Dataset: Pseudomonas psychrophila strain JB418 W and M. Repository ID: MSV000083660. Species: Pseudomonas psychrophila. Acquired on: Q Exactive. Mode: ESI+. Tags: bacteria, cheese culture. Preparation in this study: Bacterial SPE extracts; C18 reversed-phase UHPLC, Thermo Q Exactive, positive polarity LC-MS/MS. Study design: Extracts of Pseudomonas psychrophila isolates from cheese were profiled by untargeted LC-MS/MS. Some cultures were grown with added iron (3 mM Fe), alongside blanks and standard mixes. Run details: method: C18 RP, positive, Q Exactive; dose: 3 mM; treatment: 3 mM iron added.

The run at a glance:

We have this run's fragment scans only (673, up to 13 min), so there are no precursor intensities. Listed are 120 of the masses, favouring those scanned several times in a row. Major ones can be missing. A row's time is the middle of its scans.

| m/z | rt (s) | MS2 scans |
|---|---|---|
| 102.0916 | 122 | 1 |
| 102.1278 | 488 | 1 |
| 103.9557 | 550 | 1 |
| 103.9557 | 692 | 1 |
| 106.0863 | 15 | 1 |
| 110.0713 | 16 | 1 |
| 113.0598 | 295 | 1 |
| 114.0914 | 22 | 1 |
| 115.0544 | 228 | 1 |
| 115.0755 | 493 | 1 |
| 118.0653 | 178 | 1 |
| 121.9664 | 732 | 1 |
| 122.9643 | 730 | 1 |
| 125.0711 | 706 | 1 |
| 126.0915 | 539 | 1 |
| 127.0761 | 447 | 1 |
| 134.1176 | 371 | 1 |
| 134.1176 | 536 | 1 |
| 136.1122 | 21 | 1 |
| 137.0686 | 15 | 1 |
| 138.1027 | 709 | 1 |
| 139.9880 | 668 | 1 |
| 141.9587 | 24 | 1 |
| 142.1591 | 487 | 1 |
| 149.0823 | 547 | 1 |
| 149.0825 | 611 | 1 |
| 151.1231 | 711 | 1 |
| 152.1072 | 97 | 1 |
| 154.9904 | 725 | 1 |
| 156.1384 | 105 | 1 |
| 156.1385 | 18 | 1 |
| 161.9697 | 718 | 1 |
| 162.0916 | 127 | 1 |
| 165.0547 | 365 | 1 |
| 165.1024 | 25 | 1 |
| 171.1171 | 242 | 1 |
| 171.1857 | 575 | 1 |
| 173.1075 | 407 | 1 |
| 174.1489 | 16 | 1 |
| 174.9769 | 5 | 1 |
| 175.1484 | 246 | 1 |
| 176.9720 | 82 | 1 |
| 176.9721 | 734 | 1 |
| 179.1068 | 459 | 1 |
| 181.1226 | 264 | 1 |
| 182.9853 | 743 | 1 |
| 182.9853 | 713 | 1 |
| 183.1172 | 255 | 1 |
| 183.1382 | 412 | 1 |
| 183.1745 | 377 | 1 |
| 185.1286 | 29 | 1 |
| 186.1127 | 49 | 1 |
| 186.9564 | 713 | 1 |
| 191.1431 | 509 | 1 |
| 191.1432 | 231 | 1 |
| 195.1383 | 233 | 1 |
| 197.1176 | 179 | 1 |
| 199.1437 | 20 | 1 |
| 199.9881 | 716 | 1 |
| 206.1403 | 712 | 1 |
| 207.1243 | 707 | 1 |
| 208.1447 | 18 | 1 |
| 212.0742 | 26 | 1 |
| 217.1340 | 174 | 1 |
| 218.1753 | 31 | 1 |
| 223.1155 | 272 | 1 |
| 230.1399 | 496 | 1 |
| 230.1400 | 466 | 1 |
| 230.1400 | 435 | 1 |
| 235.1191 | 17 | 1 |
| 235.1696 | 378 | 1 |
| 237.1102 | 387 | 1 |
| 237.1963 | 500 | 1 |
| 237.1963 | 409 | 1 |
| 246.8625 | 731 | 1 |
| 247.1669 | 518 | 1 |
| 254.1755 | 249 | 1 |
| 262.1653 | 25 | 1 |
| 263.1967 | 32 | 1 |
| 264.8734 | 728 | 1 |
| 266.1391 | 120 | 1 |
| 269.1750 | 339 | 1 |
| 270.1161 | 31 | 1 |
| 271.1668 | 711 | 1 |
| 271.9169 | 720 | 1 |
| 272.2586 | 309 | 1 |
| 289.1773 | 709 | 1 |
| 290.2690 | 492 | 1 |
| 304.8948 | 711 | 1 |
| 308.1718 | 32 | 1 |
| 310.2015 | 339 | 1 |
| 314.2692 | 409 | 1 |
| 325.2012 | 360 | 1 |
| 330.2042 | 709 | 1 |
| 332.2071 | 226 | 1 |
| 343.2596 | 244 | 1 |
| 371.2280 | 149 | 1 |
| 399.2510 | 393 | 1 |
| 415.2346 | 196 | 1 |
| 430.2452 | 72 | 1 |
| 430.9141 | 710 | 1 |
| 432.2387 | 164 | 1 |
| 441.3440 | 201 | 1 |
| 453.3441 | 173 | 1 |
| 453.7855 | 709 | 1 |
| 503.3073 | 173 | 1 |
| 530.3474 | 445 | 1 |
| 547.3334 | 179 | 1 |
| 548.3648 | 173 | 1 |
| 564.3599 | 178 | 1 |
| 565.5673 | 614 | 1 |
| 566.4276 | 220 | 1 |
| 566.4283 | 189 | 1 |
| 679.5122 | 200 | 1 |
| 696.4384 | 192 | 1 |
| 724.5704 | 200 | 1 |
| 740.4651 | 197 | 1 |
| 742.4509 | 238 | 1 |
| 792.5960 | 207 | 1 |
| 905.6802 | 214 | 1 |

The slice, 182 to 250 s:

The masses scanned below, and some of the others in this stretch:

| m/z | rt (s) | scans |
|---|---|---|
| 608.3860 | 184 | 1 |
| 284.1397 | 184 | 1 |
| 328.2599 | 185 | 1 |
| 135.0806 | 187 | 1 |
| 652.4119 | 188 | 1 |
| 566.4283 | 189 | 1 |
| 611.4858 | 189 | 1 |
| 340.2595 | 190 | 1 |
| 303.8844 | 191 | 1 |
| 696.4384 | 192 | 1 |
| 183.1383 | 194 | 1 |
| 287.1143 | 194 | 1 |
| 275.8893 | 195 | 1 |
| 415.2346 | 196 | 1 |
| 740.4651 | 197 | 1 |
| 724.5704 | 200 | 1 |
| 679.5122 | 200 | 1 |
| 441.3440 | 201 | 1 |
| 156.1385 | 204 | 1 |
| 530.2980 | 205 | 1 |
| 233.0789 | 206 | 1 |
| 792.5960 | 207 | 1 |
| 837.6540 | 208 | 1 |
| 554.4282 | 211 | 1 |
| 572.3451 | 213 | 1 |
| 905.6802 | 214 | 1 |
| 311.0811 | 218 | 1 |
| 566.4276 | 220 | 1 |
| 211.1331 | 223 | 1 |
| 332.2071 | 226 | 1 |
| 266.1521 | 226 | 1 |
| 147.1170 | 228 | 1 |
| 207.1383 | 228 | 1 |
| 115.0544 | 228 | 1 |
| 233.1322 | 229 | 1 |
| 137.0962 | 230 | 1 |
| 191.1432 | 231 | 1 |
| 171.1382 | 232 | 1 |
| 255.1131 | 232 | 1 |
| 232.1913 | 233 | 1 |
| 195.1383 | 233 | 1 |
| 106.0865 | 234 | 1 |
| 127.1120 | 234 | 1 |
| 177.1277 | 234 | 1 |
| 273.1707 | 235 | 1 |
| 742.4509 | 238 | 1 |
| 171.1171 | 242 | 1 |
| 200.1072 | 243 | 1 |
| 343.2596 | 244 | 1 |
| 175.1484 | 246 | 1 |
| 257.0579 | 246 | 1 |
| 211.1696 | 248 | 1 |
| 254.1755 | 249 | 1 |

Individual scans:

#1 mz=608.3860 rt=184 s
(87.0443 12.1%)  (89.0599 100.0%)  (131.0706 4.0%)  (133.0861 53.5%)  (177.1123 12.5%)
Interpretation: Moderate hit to HO-PEG13-OH, C(COCCOCCOCCOCCOCCOCCOCCOCCOCCOCCO)OCCOCCO; C26H54O14 as [M+NH4]+. The formula is firmer than the structure.
Peaks: 177.1123 = C8H17O4+ | 133.0861 = C6H13O3+ | 89.0599 = C4H9O2+ | 87.0443 = C4H7O2+

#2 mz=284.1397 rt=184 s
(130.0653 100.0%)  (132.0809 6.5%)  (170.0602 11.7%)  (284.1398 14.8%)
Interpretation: [M+H]+, C16H17N3O2, O=C1NC(Cc2c[nH]c3ccccc23)C(=O)N2CCCC12, cyclo(L-Trp-L-Pro) [level 2]. Compound class: Carboxylic acids and derivatives.
Peaks: 284.1398 = C16H18N3O2+ precursor | 170.0602 = C11H8NO+ | 132.0809 = C9H10N+ | 130.0653 = C9H8N+ indolylmethyl (quinolinium)

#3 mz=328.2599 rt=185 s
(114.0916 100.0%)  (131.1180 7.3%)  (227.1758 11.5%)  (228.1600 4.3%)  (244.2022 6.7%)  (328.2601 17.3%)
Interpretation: Ion C17H34N3O3+, likely [M+H]+ of C17H33N3O3; structure open. Confidence 0.93. Class: Fatty Acyls.
Candidates for C17H33N3O3 [M+H]+, with the chance of each: 0.15 CCCCC(=O)NCCCCCC(=O)NCCCCCC(N)=O (in silico) | 0.85 something else
Peaks: 328.2601 = C17H34N3O3+ precursor | 244.2022 = C12H26N3O2+ (loss of C5H8O) | 228.1600 = C12H22NO3+ | 227.1758 = C12H23N2O2+ | 131.1180 = C6H15N2O+ | 114.0916 = C6H12NO+

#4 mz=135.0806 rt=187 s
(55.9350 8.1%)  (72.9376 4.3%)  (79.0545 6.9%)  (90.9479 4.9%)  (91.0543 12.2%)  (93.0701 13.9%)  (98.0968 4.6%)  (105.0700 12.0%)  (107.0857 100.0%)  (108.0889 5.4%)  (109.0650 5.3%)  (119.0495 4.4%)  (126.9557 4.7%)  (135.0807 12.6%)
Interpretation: Ion C9H11O+, likely [M+H]+ of C9H10O; structure open. Confidence 0.86. Class: Benzene and substituted derivatives.
Candidates for C9H10O [M+H]+, with the chance of each: 0.15 3,4-Dimethylbenzaldehyde, Cc1ccc(C=O)cc1C | 0.07 2,4-Dimethylbenzaldehyde, Cc1ccc(C=O)c(C)c1 | 0.04 3,5-Dimethylbenzaldehyde, Cc1cc(C)cc(C=O)c1 | 0.74 something else
Peaks: 135.0807 = C9H11O+ precursor | 119.0495 = C8H7O+ (loss of CH4) | 109.0650 = C7H9O+ (loss of C2H2) | 107.0857 = C8H11+ (loss of CO) | 105.0700 = C8H9+ (loss of CH2O) | 93.0701 = C7H9+ (loss of C2H2O) | 91.0543 = C7H7+ (loss of C2H4O) | 79.0545 = C6H7+ (loss of C3H4O)

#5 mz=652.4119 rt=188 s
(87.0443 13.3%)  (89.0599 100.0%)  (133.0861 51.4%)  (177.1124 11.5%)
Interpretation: Tentative: HO-PEG14-OH (C28H58O15, [M+NH4]+), OCCOCCOCCOCCOCCOCCOCCOCCOCCOCCOCCOCCOCCOCCO, or a close isomer.
Peaks: 177.1124 = C8H17O4+ | 133.0861 = C6H13O3+ | 89.0599 = C4H9O2+ | 87.0443 = C4H7O2+

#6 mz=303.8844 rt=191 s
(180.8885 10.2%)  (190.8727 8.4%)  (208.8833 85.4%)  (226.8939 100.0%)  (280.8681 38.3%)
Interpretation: Reads as inorganic or metal-containing ion. Confidence 0.80.

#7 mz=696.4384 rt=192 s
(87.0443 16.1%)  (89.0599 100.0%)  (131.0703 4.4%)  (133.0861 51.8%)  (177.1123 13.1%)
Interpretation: [M+NH4]+ of C30H62O16, probably HO-PEG15-OH, OCCOCCOCCOCCOCCOCCOCCOCCOCCOCCOCCOCCOCCOCCOCCO. Confidence 0.89. Class: Organooxygen compounds.
Candidates for C30H62O16 [M+NH4]+, with the chance of each: 0.89 HO-PEG15-OH, OCCOCCOCCOCCOCCOCCOCCOCCOCCOCCOCCOCCOCCOCCOCCO | 0.11 something else
Peaks: 177.1123 = C8H17O4+ | 133.0861 = C6H13O3+ | 131.0703 = C6H11O3+ | 89.0599 = C4H9O2+ | 87.0443 = C4H7O2+

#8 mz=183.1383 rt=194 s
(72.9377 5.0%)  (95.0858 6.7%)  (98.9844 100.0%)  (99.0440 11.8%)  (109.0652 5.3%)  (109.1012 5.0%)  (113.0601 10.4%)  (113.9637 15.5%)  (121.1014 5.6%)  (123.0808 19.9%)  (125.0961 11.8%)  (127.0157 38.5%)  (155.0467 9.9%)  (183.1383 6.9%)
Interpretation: Ion C11H19O2+, likely [M+H]+ of C11H18O2; structure open. Some main peaks are unassigned, so the spectrum may be mixed.

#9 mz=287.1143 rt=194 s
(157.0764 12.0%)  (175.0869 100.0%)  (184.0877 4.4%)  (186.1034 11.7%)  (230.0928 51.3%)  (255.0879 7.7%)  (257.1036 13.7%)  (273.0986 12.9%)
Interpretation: Ion C14H15N4O3+, likely [M+H]+ of C14H14N4O3; structure open. Confidence 0.96. Class: Pteridines and derivatives.
Candidates for C14H14N4O3 [M+H]+, with the chance of each: 0.32 10-(methoxymethyl)-7,8-dimethylbenzo[g]pteridine-2,4-dione, COCn1c2nc(=O)[nH]c(=O)c-2nc2cc(C)c(C)cc21 | 0.08 10-(2-hydroxyethyl)-7,8-dimethylbenzo[g]pteridine-2,4-dione, Cc1cc2nc3c(=O)[nH]c(=O)nc-3n(CCO)c2cc1C | 0.04 COCn1c(=O)nc(O)c2nc3cc(C)c(C)cc3nc21 (in silico) | 0.03 Cc1cc2c(cc1C)[n+]([O-])c1c(=O)n(C)c(=O)nc-1n2C | 0.53 something else
Peaks: 273.0986 = C13H13N4O3+ (loss of CH2) | 257.1036 = C13H13N4O2+ (loss of CH2O) | 255.0879 = C13H11N4O2+ (loss of CH4O) | 230.0928 = C12H12N3O2+ (loss of C2H3NO) | 186.1034 = C11H12N3+ | 184.0877 = C11H10N3+ | 175.0869 = C10H11N2O+ | 157.0764 = C10H9N2+

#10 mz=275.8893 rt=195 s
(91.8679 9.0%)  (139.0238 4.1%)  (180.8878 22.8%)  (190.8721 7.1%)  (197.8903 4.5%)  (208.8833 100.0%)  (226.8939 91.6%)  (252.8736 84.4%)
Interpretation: Reads as inorganic or metal-containing ion. Confidence 0.80.

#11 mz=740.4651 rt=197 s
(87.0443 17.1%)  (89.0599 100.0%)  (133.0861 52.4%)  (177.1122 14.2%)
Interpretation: [M+NH4]+ of C32H66O17, probably HO-PEG16-OH, OCCOCCOCCOCCOCCOCCOCCOCCOCCOCCOCCOCCOCCOCCOCCOCCO. Confidence 0.83. Class: Organooxygen compounds.
Candidates for C32H66O17 [M+NH4]+, with the chance of each: 0.83 HO-PEG16-OH, OCCOCCOCCOCCOCCOCCOCCOCCOCCOCCOCCOCCOCCOCCOCCOCCO | 0.17 something else
Peaks: 177.1122 = C8H17O4+ | 133.0861 = C6H13O3+ | 89.0599 = C4H9O2+ | 87.0443 = C4H7O2+

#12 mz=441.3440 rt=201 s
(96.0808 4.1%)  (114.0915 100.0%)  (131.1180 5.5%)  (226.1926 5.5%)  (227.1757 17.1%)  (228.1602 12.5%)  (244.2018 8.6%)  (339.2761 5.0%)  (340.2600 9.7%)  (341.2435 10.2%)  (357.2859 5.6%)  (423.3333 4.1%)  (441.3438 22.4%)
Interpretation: Tentative composition C23H45N4O4+. Confidence 0.68.
Peaks: 441.3438 = C23H45N4O4+ precursor | 423.3333 = C23H43N4O3+ (loss of H2O) | 357.2859 = C18H37N4O3+ (loss of C5H8O) | 341.2435 = C18H33N2O4+ | 340.2600 = C18H34N3O3+ | 339.2761 = C18H35N4O2+ | 244.2018 = C12H26N3O2+ | 228.1602 = C12H22NO3+ | 227.1757 = C12H23N2O2+ | 131.1180 = C6H15N2O+ | 114.0915 = C6H12NO+ | 96.0808 = C6H10N+

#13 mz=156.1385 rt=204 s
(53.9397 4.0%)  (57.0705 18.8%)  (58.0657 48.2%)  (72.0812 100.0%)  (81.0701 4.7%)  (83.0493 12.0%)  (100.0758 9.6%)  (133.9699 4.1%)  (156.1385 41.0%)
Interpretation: Ion formula C9H18NO+; adduct and structure open. Confidence 1.00.
Peaks: 156.1385 = C9H18NO+ precursor | 100.0758 = C5H10NO+ (loss of C4H8) | 83.0493 = C5H7O+ (loss of C4H11N) | 81.0701 = C6H9+ (loss of C3H9NO) | 72.0812 = C4H10N+ (loss of C5H8O) | 58.0657 = C3H8N+ (loss of C6H10O) | 57.0705 = C4H9+ (loss of C5H9NO)

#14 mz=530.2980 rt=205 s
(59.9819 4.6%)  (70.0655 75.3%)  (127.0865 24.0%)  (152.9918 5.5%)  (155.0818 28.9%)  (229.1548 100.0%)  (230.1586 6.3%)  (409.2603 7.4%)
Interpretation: Ion C27H40N5O6+, likely [M+H]+ of C27H39N5O6; structure open. Confidence 0.96. Class: Polypeptides.
Candidates for C27H39N5O6 [M+H]+, with the chance of each: 0.49 CCC(C)C(NC(=O)C1CCCN1C(=O)C(Cc1ccccc1)NC(=O)C1CCCN1C(=O)CN)C(=O)O | 0.21 CC(C)CC(NC(=O)C1CCCN1C(=O)C(Cc1ccccc1)NC(=O)C1CCCN1C(=O)CN)C(=O)O | 0.30 something else
Peaks: 229.1548 = C11H21N2O3+ | 155.0818 = C7H11N2O2+ | 127.0865 = C6H11N2O+ | 70.0655 = C4H8N+

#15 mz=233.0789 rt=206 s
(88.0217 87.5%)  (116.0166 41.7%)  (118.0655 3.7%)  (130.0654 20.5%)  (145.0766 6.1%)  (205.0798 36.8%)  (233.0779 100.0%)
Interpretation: By mass alone: 130.0654 C9H8N+. Commonly read as 130.0654 (indole methylene), though other structures fit.

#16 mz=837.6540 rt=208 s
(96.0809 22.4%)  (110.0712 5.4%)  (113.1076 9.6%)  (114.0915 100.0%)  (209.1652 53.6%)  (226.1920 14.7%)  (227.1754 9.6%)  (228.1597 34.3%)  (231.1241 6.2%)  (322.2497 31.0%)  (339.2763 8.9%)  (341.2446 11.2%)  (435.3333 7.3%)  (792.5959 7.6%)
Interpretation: By mass alone: 114.0915 C6H12NO+, 113.1076 C6H13N2+, 110.0712 C5H8N3+, 96.0809 C6H10N+.

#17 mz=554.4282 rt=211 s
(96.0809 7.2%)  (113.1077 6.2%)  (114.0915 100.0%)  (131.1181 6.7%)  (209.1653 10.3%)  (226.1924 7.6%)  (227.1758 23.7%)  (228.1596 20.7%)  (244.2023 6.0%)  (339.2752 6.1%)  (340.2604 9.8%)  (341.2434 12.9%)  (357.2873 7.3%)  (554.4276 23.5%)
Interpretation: Ion C29H56N5O5+, likely [M+H]+ of C29H55N5O5; structure open. Confidence 0.96.
Peaks: 554.4276 = C29H56N5O5+ precursor | 357.2873 = C18H37N4O3+ | 341.2434 = C18H33N2O4+ | 340.2604 = C18H34N3O3+ | 339.2752 = C18H35N4O2+ | 244.2023 = C12H26N3O2+ | 228.1596 = C12H22NO3+ | 227.1758 = C12H23N2O2+ | 226.1924 = C12H24N3O+ | 209.1653 = C12H21N2O+ | 131.1181 = C6H15N2O+ | 114.0915 = C6H12NO+ | 113.1077 = C6H13N2+ | 96.0809 = C6H10N+

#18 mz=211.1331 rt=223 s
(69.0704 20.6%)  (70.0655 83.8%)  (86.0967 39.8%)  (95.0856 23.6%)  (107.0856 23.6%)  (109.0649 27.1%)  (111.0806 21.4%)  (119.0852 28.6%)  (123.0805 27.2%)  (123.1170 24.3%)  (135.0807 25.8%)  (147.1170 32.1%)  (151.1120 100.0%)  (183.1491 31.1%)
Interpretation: Losses from the precursor: C2H4O2 to 151.1120, CH2O2 + H2O to 147.1170. By mass alone: 151.1120 C10H15O+, 147.1170 C11H15+, 135.0807 C9H11O+, 123.1170 C9H15+, 123.0805 C8H11O+, 119.0852 C9H11+, 111.0806 C7H11O+, 109.0649 C7H9O+, 107.0856 C8H11+, 95.0856 C7H11+, 86.0967 C5H12N+, 69.0704 C5H9+. Commonly read as 86.0967 (leucine or isoleucine immonium), though other structures fit.

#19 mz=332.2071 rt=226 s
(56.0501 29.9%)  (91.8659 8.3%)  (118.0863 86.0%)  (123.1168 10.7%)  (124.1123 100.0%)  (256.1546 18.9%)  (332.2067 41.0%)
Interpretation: Tentative composition C16H30NO6+. Confidence 0.84.
Peaks: 332.2067 = C16H30NO6+ precursor | 256.1546 = C13H22NO4+ (loss of C3H8O2) | 124.1123 = C8H14N+ | 123.1168 = C9H15+ | 118.0863 = C5H12NO2+ | 56.0501 = C3H6N+

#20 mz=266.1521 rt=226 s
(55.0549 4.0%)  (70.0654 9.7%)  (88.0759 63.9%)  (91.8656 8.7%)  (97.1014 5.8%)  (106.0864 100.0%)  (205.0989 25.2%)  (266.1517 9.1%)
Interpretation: By mass alone: 106.0864 C4H12NO2+, 97.1014 C7H13+, 88.0759 C4H10NO+, 70.0654 C4H8N+.

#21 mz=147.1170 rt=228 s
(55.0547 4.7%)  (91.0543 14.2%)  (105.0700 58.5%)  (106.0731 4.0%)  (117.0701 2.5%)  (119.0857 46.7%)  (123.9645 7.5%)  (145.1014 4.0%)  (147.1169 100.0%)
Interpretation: Ion formula C11H15+; adduct and structure open. Confidence 1.00.
Peaks: 147.1169 = C11H15+ precursor | 119.0857 = C9H11+ (loss of C2H4) | 117.0701 = C9H9+ (loss of C2H6) | 105.0700 = C8H9+ (loss of C3H6) | 91.0543 = C7H7+ (loss of C4H8) | 55.0547 = C4H7+ (loss of C7H8)

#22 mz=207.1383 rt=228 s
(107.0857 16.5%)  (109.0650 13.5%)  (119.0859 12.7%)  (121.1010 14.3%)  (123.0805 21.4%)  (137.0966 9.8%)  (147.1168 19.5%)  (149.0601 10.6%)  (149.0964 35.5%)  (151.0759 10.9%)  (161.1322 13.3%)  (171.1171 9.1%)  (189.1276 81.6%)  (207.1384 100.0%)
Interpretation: Ion formula C13H19O2+; adduct and structure open. Confidence 1.00.
Peaks: 207.1384 = C13H19O2+ precursor | 189.1276 = C13H17O+ (loss of H2O) | 171.1171 = C13H15+ (loss of 2 H2O) | 161.1322 = C12H17+ (loss of CH2O2) | 151.0759 = C9H11O2+ (loss of C4H8) | 149.0964 = C10H13O+ (loss of C3H6O) | 149.0601 = C9H9O2+ (loss of C4H10) | 147.1168 = C11H15+ (loss of C2H4O2) | 137.0966 = C9H13O+ (loss of C4H6O) | 123.0805 = C8H11O+ (loss of C5H8O) | 121.1010 = C9H13+ (loss of C4H6O2) | 119.0859 = C9H11+ (loss of C4H8O2) | 109.0650 = C7H9O+ (loss of C6H10O) | 107.0857 = C8H11+

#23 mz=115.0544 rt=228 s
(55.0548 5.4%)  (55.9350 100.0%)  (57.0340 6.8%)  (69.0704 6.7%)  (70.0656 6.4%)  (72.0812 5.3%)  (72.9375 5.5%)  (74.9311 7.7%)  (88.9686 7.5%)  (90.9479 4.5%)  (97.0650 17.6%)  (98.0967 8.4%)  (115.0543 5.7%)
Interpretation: No annotation.

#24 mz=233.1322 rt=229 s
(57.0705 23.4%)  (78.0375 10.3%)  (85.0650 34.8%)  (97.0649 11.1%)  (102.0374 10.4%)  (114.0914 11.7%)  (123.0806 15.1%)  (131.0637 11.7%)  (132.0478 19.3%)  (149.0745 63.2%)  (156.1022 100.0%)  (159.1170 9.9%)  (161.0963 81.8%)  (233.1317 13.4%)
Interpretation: Ion C10H21N2O2S+, likely [M+H]+ of C10H20N2O2S; structure open. Confidence 0.91. Class: Carboxylic acids and derivatives.
Candidates for C10H20N2O2S [M+H]+, with the chance of each: 0.15 CCC(C)C(=O)NCCC(=O)NCCS (in silico) | 0.85 something else
Peaks: 233.1317 = C10H21N2O2S+ precursor | 156.1022 = C8H14NO2+ (loss of C2H7NS) | 149.0745 = C5H13N2OS+ (loss of C5H8O) | 132.0478 = C5H10NOS+ | 131.0637 = C5H11N2S+ | 123.0806 = C8H11O+ | 114.0914 = C6H12NO+ | 102.0374 = C4H8NS+ | 97.0649 = C6H9O+ | 85.0650 = C5H9O+ | 78.0375 = C2H8NS+ | 57.0705 = C4H9+

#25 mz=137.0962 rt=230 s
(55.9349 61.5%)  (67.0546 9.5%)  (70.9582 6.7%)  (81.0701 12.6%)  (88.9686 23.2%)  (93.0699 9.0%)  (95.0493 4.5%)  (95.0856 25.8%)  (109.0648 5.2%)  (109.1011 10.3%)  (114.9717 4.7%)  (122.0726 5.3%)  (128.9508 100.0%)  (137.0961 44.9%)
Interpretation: Ion formula C9H13O+; adduct and structure open. Some main peaks are unassigned, so the spectrum may be mixed.

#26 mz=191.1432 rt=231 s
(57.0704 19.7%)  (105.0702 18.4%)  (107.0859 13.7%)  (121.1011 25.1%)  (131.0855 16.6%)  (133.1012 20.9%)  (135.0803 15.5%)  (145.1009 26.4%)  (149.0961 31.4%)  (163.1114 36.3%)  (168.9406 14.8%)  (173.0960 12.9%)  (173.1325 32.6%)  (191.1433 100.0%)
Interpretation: Ion formula C13H19O+; adduct and structure open. Confidence 1.00.
Candidates for C13H18O [M+H]+, with the chance of each: 0.15 4-[(E)-but-2-enylidene]-3,5,5-trimethylcyclohex-2-en-1-one, CC=CC=C1C(C)=CC(=O)CC1(C)C | 0.85 something else
Peaks: 191.1433 = C13H19O+ precursor | 173.1325 = C13H17+ (loss of H2O) | 163.1114 = C11H15O+ (loss of C2H4) | 149.0961 = C10H13O+ (loss of C3H6) | 145.1009 = C11H13+ (loss of C2H6O) | 135.0803 = C9H11O+ (loss of C4H8) | 133.1012 = C10H13+ (loss of C3H6O) | 131.0855 = C10H11+ (loss of C3H8O) | 121.1011 = C9H13+ (loss of C4H6O) | 107.0859 = C8H11+ (loss of C5H8O) | 105.0702 = C8H9+ (loss of C5H10O) | 57.0704 = C4H9+

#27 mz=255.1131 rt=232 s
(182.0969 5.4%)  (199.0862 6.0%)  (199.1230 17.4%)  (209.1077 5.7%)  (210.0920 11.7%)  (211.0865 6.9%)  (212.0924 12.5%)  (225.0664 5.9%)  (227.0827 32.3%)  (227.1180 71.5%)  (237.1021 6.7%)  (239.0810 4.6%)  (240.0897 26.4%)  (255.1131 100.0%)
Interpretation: Appears at about the same time as scan 24, and the two masses fit one molecule, C10H20N2O2S, as [M+H]+ there and [M+Na]+ here. From this scan alone: Ion C15H15N2O2+, likely [M+H]+ of C15H14N2O2; structure open. Confidence 0.91.
Peaks: 255.1131 = C15H15N2O2+ precursor | 240.0897 = C14H12N2O2+• | 239.0810 = C14H11N2O2+ (loss of CH4) | 237.1021 = C15H13N2O+ (loss of H2O) | 227.1180 = C14H15N2O+ (loss of CO) | 227.0827 = C13H11N2O2+ (loss of C2H4) | 225.0664 = C13H9N2O2+ (loss of C2H6) | 211.0865 = C13H11N2O+ (loss of C2H4O) | 210.0920 = C14H12NO+ (loss of CH3NO) | 209.1077 = C14H13N2+ (loss of CH2O2) | 199.1230 = C13H15N2+ (loss of C2O2) | 199.0862 = C12H11N2O+ (loss of C3H4O) | 182.0969 = C13H12N+ (loss of C2H3NO2)

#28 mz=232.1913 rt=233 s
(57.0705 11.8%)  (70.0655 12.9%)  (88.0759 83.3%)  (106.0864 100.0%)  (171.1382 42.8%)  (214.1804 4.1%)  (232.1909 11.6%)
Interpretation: [M+H]+ of C12H25NO3, probably N,N-bis(2-hydroxyethyl)octanamide, CCCCCCCC(=O)N(CCO)CCO. Confidence 0.78. Class: Fatty Acyls.
Candidates for C12H25NO3 [M+H]+, with the chance of each: 0.78 N,N-bis(2-hydroxyethyl)octanamide, CCCCCCCC(=O)N(CCO)CCO | 0.22 something else
Peaks: 232.1909 = C12H26NO3+ precursor | 214.1804 = C12H24NO2+ (loss of H2O) | 171.1382 = C10H19O2+ (loss of C2H7NO) | 106.0864 = C4H12NO2+ | 88.0759 = C4H10NO+ | 70.0655 = C4H8N+ | 57.0705 = C4H9+

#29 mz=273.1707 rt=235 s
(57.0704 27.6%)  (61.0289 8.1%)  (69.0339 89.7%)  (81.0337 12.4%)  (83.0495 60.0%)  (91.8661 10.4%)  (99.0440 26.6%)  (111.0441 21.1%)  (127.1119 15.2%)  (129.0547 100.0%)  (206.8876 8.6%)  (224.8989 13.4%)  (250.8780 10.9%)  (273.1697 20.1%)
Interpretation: Tentative composition C14H25O5+. Confidence 0.73.
Candidates, with the chance of each: 0.05 [(2S,3R,4R,5R)-2,3,4,5,6-pentahydroxyhexyl] octanoate, CCCCCCCC(=O)OCC(O)C(O)C(O)C(O)CO as [M+H-2H2O]+ | 0.04 CCCCC(CC)C(=O)OC1COC2C(O)COC12 as [M+H]+ | 0.03 CCCCCCCC(=O)OCC(O)C1OCC(O)C1O as [M+H-H2O]+ | 0.88 something else
Peaks: 273.1697 = C14H25O5+ precursor | 129.0547 = C6H9O3+ | 127.1119 = C8H15O+ | 111.0441 = C6H7O2+ | 99.0440 = C5H7O2+ | 83.0495 = C5H7O+ | 81.0337 = C5H5O+ | 69.0339 = C4H5O+ | 61.0289 = C2H5O2+ | 57.0704 = C4H9+

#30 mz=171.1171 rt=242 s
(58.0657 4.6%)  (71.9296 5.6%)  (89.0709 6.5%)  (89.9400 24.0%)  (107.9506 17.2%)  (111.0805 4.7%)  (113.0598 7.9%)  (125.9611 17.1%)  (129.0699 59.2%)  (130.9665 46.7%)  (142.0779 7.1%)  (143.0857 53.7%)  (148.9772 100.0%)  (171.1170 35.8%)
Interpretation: Tentative composition C13H15+. The call may need more than this one scan. Some main peaks are unassigned, so the spectrum may be mixed.

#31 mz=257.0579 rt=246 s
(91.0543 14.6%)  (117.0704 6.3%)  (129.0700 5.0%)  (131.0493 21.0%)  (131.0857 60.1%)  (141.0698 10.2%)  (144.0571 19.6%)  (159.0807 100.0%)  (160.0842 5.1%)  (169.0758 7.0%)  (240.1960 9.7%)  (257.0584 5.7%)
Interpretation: Tentative composition C11H14O5P+. Confidence 0.61.
Peaks: 257.0584 = C11H14O5P+ precursor | 159.0807 = C11H11O+ (loss of H3PO4) | 144.0571 = C10H8O+• | 141.0698 = C11H9+ | 131.0857 = C10H11+ | 131.0493 = C9H7O+ | 129.0700 = C10H9+ | 117.0704 = C9H9+ | 91.0543 = C7H7+

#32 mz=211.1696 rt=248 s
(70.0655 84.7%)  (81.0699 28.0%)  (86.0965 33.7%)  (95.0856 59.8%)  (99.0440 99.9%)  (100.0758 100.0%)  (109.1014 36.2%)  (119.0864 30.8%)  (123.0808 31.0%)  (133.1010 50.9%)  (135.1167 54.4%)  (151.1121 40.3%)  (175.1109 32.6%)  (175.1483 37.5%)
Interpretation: Losses from the precursor: 2 H2O to 175.1483. By mass alone: 151.1121 C10H15O+, 135.1167 C10H15+, 123.0808 C8H11O+, 109.1014 C8H13+, 99.0440 C5H7O2+, 95.0856 C7H11+, 81.0699 C6H9+.

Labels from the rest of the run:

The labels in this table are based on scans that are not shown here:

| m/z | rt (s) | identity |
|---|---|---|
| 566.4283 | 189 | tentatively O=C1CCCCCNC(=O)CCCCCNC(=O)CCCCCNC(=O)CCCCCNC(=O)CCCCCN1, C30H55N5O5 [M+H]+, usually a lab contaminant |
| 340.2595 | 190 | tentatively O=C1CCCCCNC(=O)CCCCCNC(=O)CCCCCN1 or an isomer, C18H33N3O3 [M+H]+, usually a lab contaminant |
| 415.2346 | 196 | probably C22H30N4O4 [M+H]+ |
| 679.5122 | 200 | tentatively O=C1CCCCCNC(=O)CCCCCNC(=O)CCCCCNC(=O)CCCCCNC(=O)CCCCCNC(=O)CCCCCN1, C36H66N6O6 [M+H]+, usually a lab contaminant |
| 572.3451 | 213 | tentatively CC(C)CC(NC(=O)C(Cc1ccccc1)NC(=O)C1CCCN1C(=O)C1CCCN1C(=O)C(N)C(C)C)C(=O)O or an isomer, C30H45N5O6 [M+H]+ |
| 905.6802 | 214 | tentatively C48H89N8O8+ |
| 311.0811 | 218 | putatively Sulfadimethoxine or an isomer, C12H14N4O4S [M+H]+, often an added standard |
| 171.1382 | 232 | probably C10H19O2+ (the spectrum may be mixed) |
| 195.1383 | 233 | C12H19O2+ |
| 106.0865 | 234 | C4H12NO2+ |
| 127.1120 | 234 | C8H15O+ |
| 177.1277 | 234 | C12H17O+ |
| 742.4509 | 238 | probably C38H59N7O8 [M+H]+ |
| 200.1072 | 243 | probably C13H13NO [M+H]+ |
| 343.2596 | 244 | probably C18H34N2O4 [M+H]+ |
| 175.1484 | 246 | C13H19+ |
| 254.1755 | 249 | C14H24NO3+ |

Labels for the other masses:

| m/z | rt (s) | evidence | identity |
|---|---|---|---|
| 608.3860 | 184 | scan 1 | tentatively HO-PEG13-OH or an isomer, C26H54O14 [M+NH4]+, usually a lab contaminant |
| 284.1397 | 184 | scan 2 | putatively cyclo(L-Trp-L-Pro), C16H17N3O2 [M+H]+ |
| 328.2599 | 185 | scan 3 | probably C17H33N3O3 [M+H]+ |
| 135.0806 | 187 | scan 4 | probably C9H10O [M+H]+ |
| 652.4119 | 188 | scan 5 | tentatively HO-PEG14-OH or an isomer, C28H58O15 [M+NH4]+, usually a lab contaminant |
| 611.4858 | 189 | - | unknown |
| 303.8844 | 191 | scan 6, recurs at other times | probably an inorganic or metal-containing ion (perhaps background, or a peak's tail) |
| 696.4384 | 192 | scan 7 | likely HO-PEG15-OH, C30H62O16 [M+NH4]+, usually a lab contaminant |
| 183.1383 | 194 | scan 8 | probably C11H18O2 [M+H]+ (the spectrum may be mixed) |
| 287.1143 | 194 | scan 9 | probably C14H14N4O3 [M+H]+ |
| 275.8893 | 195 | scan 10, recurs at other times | probably an inorganic or metal-containing ion (perhaps background, or a peak's tail) |
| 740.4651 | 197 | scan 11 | likely HO-PEG16-OH, C32H66O17 [M+NH4]+, usually a lab contaminant |
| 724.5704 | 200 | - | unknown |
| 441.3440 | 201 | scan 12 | tentatively C23H45N4O4+ |
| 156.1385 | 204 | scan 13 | C9H18NO+ |
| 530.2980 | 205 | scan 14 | probably C27H39N5O6 [M+H]+ |
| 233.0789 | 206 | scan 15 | unknown |
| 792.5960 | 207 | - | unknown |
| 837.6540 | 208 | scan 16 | unknown |
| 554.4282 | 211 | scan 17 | probably C29H55N5O5 [M+H]+ |
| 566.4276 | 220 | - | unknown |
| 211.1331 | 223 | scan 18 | unknown |
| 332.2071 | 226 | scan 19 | tentatively C16H30NO6+ |
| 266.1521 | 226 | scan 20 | unknown |
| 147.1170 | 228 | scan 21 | C11H15+ |
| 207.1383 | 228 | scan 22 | C13H19O2+ |
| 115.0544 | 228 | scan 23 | unknown |
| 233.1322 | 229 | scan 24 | probably C10H20N2O2S [M+H]+ |
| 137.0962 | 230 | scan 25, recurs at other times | probably C9H13O+ (the spectrum may be mixed) (perhaps background, or a peak's tail) |
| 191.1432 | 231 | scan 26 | C13H19O+ |
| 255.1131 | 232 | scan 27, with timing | probably C15H14N2O2 [M+H]+, though it may just be [M+Na]+ of the molecule that gives 233.1322 (C10H20N2O2S) |
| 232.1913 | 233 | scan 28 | likely N,N-bis(2-hydroxyethyl)octanamide, C12H25NO3 [M+H]+, usually a lab contaminant |
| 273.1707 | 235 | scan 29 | tentatively C14H25O5+ |
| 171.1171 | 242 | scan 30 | tentatively C13H15+ (the spectrum may be mixed) |
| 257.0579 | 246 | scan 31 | tentatively C11H14O5P+ |
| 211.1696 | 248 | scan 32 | unknown |